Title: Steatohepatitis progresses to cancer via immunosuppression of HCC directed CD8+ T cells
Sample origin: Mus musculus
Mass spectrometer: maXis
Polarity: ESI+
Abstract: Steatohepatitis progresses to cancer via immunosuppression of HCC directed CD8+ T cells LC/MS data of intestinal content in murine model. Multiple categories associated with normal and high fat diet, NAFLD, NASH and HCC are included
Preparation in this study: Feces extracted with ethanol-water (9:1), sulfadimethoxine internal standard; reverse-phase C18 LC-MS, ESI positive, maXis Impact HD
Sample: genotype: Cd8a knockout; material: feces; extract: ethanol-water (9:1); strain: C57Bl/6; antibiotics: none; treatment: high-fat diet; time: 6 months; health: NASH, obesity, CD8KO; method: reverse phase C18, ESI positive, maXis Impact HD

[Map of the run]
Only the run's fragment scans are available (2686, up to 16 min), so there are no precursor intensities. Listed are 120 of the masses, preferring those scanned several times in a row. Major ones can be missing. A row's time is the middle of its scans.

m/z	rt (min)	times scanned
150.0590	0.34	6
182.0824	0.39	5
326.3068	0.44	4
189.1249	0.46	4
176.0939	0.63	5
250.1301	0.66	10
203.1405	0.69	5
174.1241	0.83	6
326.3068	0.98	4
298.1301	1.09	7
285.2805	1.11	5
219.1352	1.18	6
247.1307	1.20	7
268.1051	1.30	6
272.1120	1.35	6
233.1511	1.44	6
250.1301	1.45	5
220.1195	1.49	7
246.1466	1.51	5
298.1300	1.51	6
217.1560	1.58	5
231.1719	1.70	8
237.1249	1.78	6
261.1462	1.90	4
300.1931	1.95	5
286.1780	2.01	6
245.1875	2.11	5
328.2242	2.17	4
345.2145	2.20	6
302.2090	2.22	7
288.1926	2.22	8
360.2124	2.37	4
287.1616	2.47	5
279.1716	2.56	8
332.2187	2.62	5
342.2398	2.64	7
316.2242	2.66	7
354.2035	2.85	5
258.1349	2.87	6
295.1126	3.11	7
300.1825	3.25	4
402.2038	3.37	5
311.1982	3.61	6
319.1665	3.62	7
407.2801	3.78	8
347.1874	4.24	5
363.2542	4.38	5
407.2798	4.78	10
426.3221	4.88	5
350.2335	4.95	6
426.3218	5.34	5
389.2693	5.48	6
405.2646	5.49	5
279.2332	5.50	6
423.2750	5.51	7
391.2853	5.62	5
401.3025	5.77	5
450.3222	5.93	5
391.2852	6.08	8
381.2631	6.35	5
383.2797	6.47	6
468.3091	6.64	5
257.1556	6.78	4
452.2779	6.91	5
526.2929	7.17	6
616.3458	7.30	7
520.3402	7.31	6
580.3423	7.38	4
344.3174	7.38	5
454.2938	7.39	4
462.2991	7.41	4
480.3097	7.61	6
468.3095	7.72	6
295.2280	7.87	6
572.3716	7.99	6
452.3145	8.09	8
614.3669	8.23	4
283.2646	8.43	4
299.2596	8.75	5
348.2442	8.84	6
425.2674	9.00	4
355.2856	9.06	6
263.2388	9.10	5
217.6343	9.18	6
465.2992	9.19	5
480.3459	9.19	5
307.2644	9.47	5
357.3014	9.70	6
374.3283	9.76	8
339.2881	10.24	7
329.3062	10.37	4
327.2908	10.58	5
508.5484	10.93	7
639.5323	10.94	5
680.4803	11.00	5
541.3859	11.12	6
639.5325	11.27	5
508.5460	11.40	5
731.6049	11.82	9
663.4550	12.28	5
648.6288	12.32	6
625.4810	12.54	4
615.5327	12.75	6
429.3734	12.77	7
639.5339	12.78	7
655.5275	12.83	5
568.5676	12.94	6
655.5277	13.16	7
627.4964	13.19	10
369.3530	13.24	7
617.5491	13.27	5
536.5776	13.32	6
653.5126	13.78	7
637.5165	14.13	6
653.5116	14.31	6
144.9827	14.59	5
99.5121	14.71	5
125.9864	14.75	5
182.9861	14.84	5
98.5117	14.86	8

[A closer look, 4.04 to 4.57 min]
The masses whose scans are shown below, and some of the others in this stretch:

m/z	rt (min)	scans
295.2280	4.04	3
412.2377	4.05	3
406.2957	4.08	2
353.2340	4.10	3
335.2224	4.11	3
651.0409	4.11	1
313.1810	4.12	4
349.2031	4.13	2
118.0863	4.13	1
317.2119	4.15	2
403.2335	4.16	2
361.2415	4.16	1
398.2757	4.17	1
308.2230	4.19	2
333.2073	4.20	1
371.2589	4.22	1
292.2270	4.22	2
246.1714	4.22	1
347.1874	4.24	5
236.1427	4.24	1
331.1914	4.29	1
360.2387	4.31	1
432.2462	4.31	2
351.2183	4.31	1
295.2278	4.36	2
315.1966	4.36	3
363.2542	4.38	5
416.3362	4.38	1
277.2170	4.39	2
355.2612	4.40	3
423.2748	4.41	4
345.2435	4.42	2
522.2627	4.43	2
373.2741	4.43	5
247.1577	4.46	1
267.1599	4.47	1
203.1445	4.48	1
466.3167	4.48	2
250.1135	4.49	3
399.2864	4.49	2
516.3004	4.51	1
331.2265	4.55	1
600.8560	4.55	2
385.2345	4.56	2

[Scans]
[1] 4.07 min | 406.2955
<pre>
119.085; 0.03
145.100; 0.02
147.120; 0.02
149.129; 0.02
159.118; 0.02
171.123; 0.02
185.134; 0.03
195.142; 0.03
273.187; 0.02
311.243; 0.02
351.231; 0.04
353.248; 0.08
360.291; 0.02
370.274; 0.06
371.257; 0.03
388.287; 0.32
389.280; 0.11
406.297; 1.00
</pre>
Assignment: Ion formula C24H40NO4+; adduct and structure open.
Peak assignments:
  m/z 119.085 C9H11+
  m/z 145.100 C11H13+
  m/z 159.118 C12H15+
  m/z 185.134 C14H17+
  m/z 273.187 C18H25O2+
  m/z 353.248 C24H33O2+ (2 H2O + NH3 lost)
  m/z 360.291 C23H38NO2+ (CH2O2 lost)
  m/z 370.274 C24H36NO2+ (2 H2O lost)
  m/z 371.257 C24H35O3+ (H2O + NH3 lost)
  m/z 388.287 C24H38NO3+ (H2O lost)
  m/z 406.297 precursor
Chance of each structure for C24H39NO4 [M+H]+:
  CC(CCC(=O)O)C1CCC2C3NC(=O)CC4CC(O)CCC4(C)C3CCC12C 0.14
  CC(CCC(=O)O)C1(N)CCC2C3C(=O)CC4CC(O)CCC4(C)C3CCC21C 0.13
  CC(CCC(=O)O)C1CCC2C3C(O)CC4CC(N)CCC4(C)C3CC(=O)C12C 0.12
  CC(CCC(=O)O)C1CCC2C3C(=NO)CC4CC(O)CCC4(C)C3CCC12C 0.09
  CC(CCC(=O)O)C1CCC2C3CCC4CC(O)CCC4(C)C3CC(=O)NC12C 0.09
  other 0.43

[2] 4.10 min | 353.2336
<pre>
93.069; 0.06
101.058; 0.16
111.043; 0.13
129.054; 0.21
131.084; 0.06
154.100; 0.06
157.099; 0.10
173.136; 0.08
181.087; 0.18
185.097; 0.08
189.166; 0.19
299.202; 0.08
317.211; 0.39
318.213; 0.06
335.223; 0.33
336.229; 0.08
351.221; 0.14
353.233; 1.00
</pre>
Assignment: Ion formula C20H33O5+; adduct and structure open.
Peak assignments:
  m/z 93.069 C7H9+
  m/z 111.043 C6H7O2+
  m/z 129.054 C6H9O3+
  m/z 131.084 C10H11+
  m/z 181.087 C10H13O3+
  m/z 185.097 C13H13O+
  m/z 189.166 C14H21+
  m/z 299.202 C20H27O2+ (3 H2O lost)
  m/z 317.211 C20H29O3+ (2 H2O lost)
  m/z 335.223 C20H31O4+ (H2O lost)
  m/z 353.233 precursor

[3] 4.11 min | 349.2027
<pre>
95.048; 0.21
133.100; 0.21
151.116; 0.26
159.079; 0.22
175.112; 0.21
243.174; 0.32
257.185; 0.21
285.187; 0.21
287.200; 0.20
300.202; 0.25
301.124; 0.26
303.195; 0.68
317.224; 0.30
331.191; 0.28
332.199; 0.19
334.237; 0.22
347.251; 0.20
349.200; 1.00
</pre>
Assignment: Ion C20H29O5+, likely [M+H]+ of C20H28O5; structure open.

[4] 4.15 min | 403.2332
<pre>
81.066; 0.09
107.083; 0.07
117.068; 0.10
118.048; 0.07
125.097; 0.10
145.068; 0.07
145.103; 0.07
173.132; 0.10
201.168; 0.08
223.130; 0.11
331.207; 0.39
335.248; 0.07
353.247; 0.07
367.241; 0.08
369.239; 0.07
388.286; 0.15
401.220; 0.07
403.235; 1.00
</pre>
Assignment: Fragments with one fitting formula: 125.097 C8H13O+.

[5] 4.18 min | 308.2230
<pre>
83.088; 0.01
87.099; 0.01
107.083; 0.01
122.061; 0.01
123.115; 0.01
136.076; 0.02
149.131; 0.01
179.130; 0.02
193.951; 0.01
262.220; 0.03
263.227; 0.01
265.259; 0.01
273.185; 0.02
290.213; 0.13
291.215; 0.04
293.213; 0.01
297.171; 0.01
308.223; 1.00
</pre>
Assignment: Ion C18H30NO3+, likely [M+H]+ of C18H29NO3; structure open.
Peak assignments:
  m/z 122.061 C7H8NO+
  m/z 136.076 C8H10NO+
  m/z 273.185 C18H25O2+ (H2O + NH3 lost)
  m/z 290.213 C18H28NO2+ (H2O lost)
  m/z 308.223 precursor
Chance of each structure for C18H29NO3 [M+H]+:
  O=C(O)CC1(CN2CC3(CCCCC3)CC2=O)CCCCC1 0.21
  other 0.79

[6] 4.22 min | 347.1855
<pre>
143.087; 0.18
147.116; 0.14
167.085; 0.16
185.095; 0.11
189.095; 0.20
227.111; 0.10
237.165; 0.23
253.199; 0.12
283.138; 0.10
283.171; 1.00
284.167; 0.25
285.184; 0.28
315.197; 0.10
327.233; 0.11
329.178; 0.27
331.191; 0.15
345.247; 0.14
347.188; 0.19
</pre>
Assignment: Ion formula C20H27O5+; adduct and structure open.
Peak assignments:
  m/z 147.116 C11H15+
  m/z 167.085 C13H11+
  m/z 185.095 C13H13O+
  m/z 237.165 C18H21+
  m/z 283.171 C19H23O2+ (CH2O2 + H2O lost)
  m/z 285.184 C19H25O2+ (CH2O3 lost)
  m/z 329.178 C20H25O4+ (H2O lost)
  m/z 347.188 precursor

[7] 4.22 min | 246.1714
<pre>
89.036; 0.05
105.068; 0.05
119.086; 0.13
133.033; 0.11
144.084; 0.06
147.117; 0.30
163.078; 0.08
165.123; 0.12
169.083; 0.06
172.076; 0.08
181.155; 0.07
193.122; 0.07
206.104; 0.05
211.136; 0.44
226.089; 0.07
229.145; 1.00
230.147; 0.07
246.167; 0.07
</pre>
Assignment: Ion formula C12H24NO4+; adduct and structure open.
Peak assignments:
  m/z 119.086 C9H11+
  m/z 147.117 C11H15+
  m/z 193.122 C12H17O2+ (2 H2O + NH3 lost)
  m/z 229.145 C12H21O4+ (NH3 lost)

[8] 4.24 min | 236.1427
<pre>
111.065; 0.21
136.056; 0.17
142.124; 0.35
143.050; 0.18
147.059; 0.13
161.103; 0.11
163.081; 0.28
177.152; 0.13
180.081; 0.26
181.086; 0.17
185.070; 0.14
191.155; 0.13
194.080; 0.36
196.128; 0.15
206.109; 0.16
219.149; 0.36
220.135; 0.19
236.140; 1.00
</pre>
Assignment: Mass differences fit C4H8 to 180.081. Fragments with one fitting formula: 142.124 C8H16NO+.

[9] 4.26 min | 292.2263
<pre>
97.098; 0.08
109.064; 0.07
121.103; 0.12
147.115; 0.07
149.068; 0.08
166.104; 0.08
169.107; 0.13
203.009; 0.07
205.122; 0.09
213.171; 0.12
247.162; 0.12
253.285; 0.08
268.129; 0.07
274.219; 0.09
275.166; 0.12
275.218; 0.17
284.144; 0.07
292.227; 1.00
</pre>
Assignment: Ion formula C18H30NO2+; adduct and structure open. A better scan would help confirm this.

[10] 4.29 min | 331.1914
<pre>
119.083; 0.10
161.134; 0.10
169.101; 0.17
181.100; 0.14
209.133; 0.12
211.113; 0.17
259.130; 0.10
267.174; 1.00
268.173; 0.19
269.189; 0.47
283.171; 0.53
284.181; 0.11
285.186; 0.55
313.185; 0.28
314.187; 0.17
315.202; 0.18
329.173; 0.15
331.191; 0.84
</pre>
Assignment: Ion formula C20H27O4+; adduct and structure open.
Peak assignments:
  m/z 161.134 C12H17+
  m/z 169.101 C13H13+
  m/z 181.100 C14H13+
  m/z 209.133 C16H17+
  m/z 211.113 C15H15O+
  m/z 267.174 C19H23O+ (CH2O2 + H2O lost)
  m/z 269.189 C19H25O+ (CH2O3 lost)
  m/z 283.171 C19H23O2+ (CH4O2 lost)
  m/z 285.186 C19H25O2+ (CH2O2 lost)
  m/z 331.191 precursor

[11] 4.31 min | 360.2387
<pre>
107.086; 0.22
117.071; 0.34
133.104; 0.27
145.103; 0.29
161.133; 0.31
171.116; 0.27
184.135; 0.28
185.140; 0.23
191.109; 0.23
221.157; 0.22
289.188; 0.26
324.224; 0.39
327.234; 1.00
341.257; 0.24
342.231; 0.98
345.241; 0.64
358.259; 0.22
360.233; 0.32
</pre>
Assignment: Fragments with one fitting formula: 161.133 C12H17+, 117.071 C9H9+, 107.086 C8H11+.

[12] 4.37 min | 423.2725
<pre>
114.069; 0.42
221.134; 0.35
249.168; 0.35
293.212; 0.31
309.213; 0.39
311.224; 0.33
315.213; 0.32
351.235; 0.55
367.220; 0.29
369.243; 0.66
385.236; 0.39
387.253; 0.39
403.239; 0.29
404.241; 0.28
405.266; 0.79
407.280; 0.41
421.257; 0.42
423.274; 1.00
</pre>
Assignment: Best ion formula, uncertain: C24H39O6+. A better scan would help confirm this.

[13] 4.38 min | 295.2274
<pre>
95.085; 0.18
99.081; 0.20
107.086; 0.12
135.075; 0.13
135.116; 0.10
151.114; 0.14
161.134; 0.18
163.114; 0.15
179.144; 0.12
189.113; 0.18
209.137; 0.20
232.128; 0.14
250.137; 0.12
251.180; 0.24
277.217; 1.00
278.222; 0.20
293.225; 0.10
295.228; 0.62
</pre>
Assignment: A weak lead: FA 18:3;O, C18H30O3, [M+H]+.
Peak assignments:
  m/z 95.085 C7H11+
  m/z 99.081 C6H11O+
  m/z 107.086 C8H11+
  m/z 135.116 C10H15+
  m/z 161.134 C12H17+
  m/z 179.144 C12H19O+
  m/z 277.217 C18H29O2+ (H2O lost)
  m/z 295.228 precursor

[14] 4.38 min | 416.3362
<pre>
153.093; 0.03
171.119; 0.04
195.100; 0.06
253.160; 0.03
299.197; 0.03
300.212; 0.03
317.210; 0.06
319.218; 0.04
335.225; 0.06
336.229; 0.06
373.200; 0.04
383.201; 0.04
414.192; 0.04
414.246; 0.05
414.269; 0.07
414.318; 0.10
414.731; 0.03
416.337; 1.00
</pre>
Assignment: Unknown.

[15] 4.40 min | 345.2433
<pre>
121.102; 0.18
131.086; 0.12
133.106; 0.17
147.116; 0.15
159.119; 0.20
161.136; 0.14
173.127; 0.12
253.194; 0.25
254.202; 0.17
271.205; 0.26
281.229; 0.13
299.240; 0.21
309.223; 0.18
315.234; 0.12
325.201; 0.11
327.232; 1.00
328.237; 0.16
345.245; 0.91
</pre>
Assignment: Ion formula C22H33O3+; adduct and structure open.
Peak assignments:
  m/z 121.102 C9H13+
  m/z 131.086 C10H11+
  m/z 147.116 C11H15+
  m/z 253.194 C19H25+ (C3H8O3 lost)
  m/z 271.205 C19H27O+ (C3H6O2 lost)
  m/z 281.229 C21H29+ (CH2O2 + H2O lost)
  m/z 299.240 C21H31O+ (CH2O2 lost)
  m/z 309.223 C22H29O+ (2 H2O lost)
  m/z 315.234 C21H31O2+ (CH2O lost)
  m/z 327.232 C22H31O2+ (H2O lost)
  m/z 345.245 precursor

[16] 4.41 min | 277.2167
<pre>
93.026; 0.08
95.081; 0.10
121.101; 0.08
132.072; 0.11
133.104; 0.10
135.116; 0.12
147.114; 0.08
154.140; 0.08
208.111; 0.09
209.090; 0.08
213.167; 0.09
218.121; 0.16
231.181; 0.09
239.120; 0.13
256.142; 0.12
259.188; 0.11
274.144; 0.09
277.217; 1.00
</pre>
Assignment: Best ion formula, uncertain: C18H29O2+.

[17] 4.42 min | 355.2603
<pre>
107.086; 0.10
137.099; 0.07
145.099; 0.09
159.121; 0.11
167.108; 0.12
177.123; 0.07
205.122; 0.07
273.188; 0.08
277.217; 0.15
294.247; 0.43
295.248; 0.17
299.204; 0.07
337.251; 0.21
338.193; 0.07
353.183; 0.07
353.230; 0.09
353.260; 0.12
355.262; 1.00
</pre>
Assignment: Best ion formula, uncertain: C24H35O2+. A better scan would help confirm this.

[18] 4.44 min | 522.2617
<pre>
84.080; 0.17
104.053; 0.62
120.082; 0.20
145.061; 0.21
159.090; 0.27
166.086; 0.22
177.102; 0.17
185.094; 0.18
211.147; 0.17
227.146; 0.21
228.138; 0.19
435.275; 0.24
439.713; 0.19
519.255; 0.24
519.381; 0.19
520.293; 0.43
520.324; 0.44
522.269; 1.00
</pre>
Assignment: Fragments with one fitting formula: 120.082 C8H10N+, 84.080 C5H10N+. Possible markers: 120.082 (phenylalanine immonium), 84.080 (lysine or pipecolate immonium).

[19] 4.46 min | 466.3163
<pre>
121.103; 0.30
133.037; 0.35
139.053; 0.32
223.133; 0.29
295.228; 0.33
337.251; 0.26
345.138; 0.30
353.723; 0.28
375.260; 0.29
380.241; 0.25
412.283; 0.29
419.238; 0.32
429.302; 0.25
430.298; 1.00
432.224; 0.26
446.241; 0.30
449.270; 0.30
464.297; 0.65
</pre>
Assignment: Tentatively glycocholic acid, CC(CCC(=O)NCC(=O)O)C1CCC2C3C(O)CC4CC(O)CCC4(C)C3CC(O)C12C or a related isomer (C26H43NO6, [M+H]+).

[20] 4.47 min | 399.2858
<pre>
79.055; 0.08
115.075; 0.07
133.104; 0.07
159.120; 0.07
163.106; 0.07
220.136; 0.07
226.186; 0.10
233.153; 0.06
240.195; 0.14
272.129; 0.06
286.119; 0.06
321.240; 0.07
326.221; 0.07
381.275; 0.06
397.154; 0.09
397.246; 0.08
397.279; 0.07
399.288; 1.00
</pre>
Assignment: Mass differences fit H2O to 381.275, C6H6 to 321.240. Fragments with one fitting formula: 79.055 C6H7+.

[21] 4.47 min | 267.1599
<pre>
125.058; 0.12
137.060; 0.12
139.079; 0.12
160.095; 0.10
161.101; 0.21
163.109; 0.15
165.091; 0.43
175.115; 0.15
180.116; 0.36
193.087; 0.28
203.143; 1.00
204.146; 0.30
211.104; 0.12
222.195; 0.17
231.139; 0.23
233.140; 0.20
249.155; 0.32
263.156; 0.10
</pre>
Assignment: Ion C15H23O4+, likely [M+H]+ of C15H22O4; structure open.
Peak assignments:
  m/z 137.060 C8H9O2+
  m/z 165.091 C10H13O2+
  m/z 193.087 C11H13O3+ (C4H10O lost)
  m/z 203.143 C14H19O+ (CH2O2 + H2O lost)
  m/z 231.139 C15H19O2+ (2 H2O lost)

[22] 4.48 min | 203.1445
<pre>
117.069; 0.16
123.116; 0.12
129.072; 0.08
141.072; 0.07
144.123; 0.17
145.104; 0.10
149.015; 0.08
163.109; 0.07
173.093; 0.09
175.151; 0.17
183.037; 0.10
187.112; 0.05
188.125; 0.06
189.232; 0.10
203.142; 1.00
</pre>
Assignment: Best ion formula, uncertain: C14H19O+. A better scan would help confirm this.

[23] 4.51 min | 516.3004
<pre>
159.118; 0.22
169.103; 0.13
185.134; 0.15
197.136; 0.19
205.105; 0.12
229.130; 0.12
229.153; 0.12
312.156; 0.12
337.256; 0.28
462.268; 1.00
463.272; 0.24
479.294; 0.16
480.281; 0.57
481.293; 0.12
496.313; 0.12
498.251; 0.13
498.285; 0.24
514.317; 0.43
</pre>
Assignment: Ion C26H46NO7S+, likely [M+H]+ of C26H45NO7S; structure open.
Peak assignments:
  m/z 159.118 C12H15+
  m/z 169.103 C13H13+
  m/z 185.134 C14H17+
  m/z 197.136 C12H21S+
  m/z 205.105 C13H17S+
  m/z 462.268 C26H40NO4S+ (3 H2O lost)
  m/z 480.281 C26H42NO5S+ (2 H2O lost)
  m/z 498.285 C26H44NO6S+ (H2O lost)
Chance of each structure for C26H45NO7S [M+H]+:
  CC(CCC(=O)NCCS(=O)(=O)O)C1CCC2C3(O)CCC4CC(O)CCC4(C)C3CC(O)C12C 0.08
  taurohyocholic acid, CC(CCC(=O)NCCS(=O)(=O)O)C1CCC2C3C(O)C(O)C4CC(O)CCC4(C)C3CCC12C 0.08
  Taurocholic acid, CC(CCC(=O)NCCS(=O)(=O)O)C1CCC2C3C(O)CC4CC(O)CCC4(C)C3CC(O)C12C 0.07
  other 0.77

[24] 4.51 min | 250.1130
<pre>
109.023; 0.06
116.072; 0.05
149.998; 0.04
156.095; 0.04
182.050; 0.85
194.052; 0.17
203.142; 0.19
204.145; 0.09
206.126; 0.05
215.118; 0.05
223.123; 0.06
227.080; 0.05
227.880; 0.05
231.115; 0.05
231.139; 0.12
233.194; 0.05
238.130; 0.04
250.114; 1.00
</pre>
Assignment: [M+H]+ of C11H15N5S; best candidate, uncertain: N-(3-methylbut-2-enyl)-2-methylsulfanyl-7H-purin-6-amine, CSc1nc(NCC=C(C)C)c2[nH]cnc2n1. A better scan would help confirm this.
Peak assignments:
  m/z 182.050 C6H8N5S+ (C5H8 lost)
  m/z 250.114 precursor
Chance of each structure for C11H15N5S [M+H]+:
  N-(3-methylbut-2-enyl)-2-methylsulfanyl-7H-purin-6-amine, CSc1nc(NCC=C(C)C)c2[nH]cnc2n1 0.54
  other 0.46

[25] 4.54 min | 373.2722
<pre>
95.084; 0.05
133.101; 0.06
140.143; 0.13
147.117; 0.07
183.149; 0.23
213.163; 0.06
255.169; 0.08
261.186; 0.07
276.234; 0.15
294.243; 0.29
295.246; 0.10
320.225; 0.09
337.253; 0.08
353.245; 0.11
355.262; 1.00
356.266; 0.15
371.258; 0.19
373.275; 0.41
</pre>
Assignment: Best ion formula, uncertain: C24H37O3+.

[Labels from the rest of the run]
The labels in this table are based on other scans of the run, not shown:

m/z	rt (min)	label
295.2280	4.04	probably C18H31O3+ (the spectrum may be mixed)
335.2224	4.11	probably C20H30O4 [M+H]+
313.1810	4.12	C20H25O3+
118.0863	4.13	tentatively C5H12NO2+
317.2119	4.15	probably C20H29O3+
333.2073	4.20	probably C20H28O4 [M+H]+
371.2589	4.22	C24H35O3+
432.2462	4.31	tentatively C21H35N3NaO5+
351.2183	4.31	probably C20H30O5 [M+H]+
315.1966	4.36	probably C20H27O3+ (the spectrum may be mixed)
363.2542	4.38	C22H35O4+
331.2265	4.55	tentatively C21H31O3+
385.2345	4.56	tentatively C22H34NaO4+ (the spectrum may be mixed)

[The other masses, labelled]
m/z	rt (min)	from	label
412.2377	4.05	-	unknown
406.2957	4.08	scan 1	C24H40NO4+
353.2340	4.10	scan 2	C20H33O5+
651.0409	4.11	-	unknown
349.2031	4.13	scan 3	probably C20H28O5 [M+H]+
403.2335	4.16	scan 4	unknown
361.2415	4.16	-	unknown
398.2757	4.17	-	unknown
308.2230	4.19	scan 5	probably C18H29NO3 [M+H]+
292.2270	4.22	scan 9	probably C18H30NO2+
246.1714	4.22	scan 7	C12H24NO4+
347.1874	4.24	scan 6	C20H27O5+
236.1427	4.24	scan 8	unknown
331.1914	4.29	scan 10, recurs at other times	C20H27O4+ (perhaps background, or a peak's tail)
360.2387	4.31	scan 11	unknown
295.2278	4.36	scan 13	tentatively FA 18:3;O, C18H30O3 [M+H]+
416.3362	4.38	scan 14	unknown
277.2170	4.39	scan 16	tentatively C18H29O2+
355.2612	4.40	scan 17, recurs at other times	tentatively C24H35O2+ (perhaps background, or a peak's tail)
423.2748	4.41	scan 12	tentatively C24H39O6+
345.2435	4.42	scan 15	C22H33O3+
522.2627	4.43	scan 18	unknown
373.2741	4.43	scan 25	tentatively C24H37O3+
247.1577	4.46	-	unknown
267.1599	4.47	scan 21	probably C15H22O4 [M+H]+
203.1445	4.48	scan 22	tentatively C14H19O+
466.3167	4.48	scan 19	tentatively glycocholic acid or an isomer, C26H43NO6 [M+H]+
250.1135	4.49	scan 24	tentatively N-(3-methylbut-2-enyl)-2-methylsulfanyl-7H-purin-6-amine, C11H15N5S [M+H]+
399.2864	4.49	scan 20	unknown
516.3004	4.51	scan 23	probably C26H45NO7S [M+H]+
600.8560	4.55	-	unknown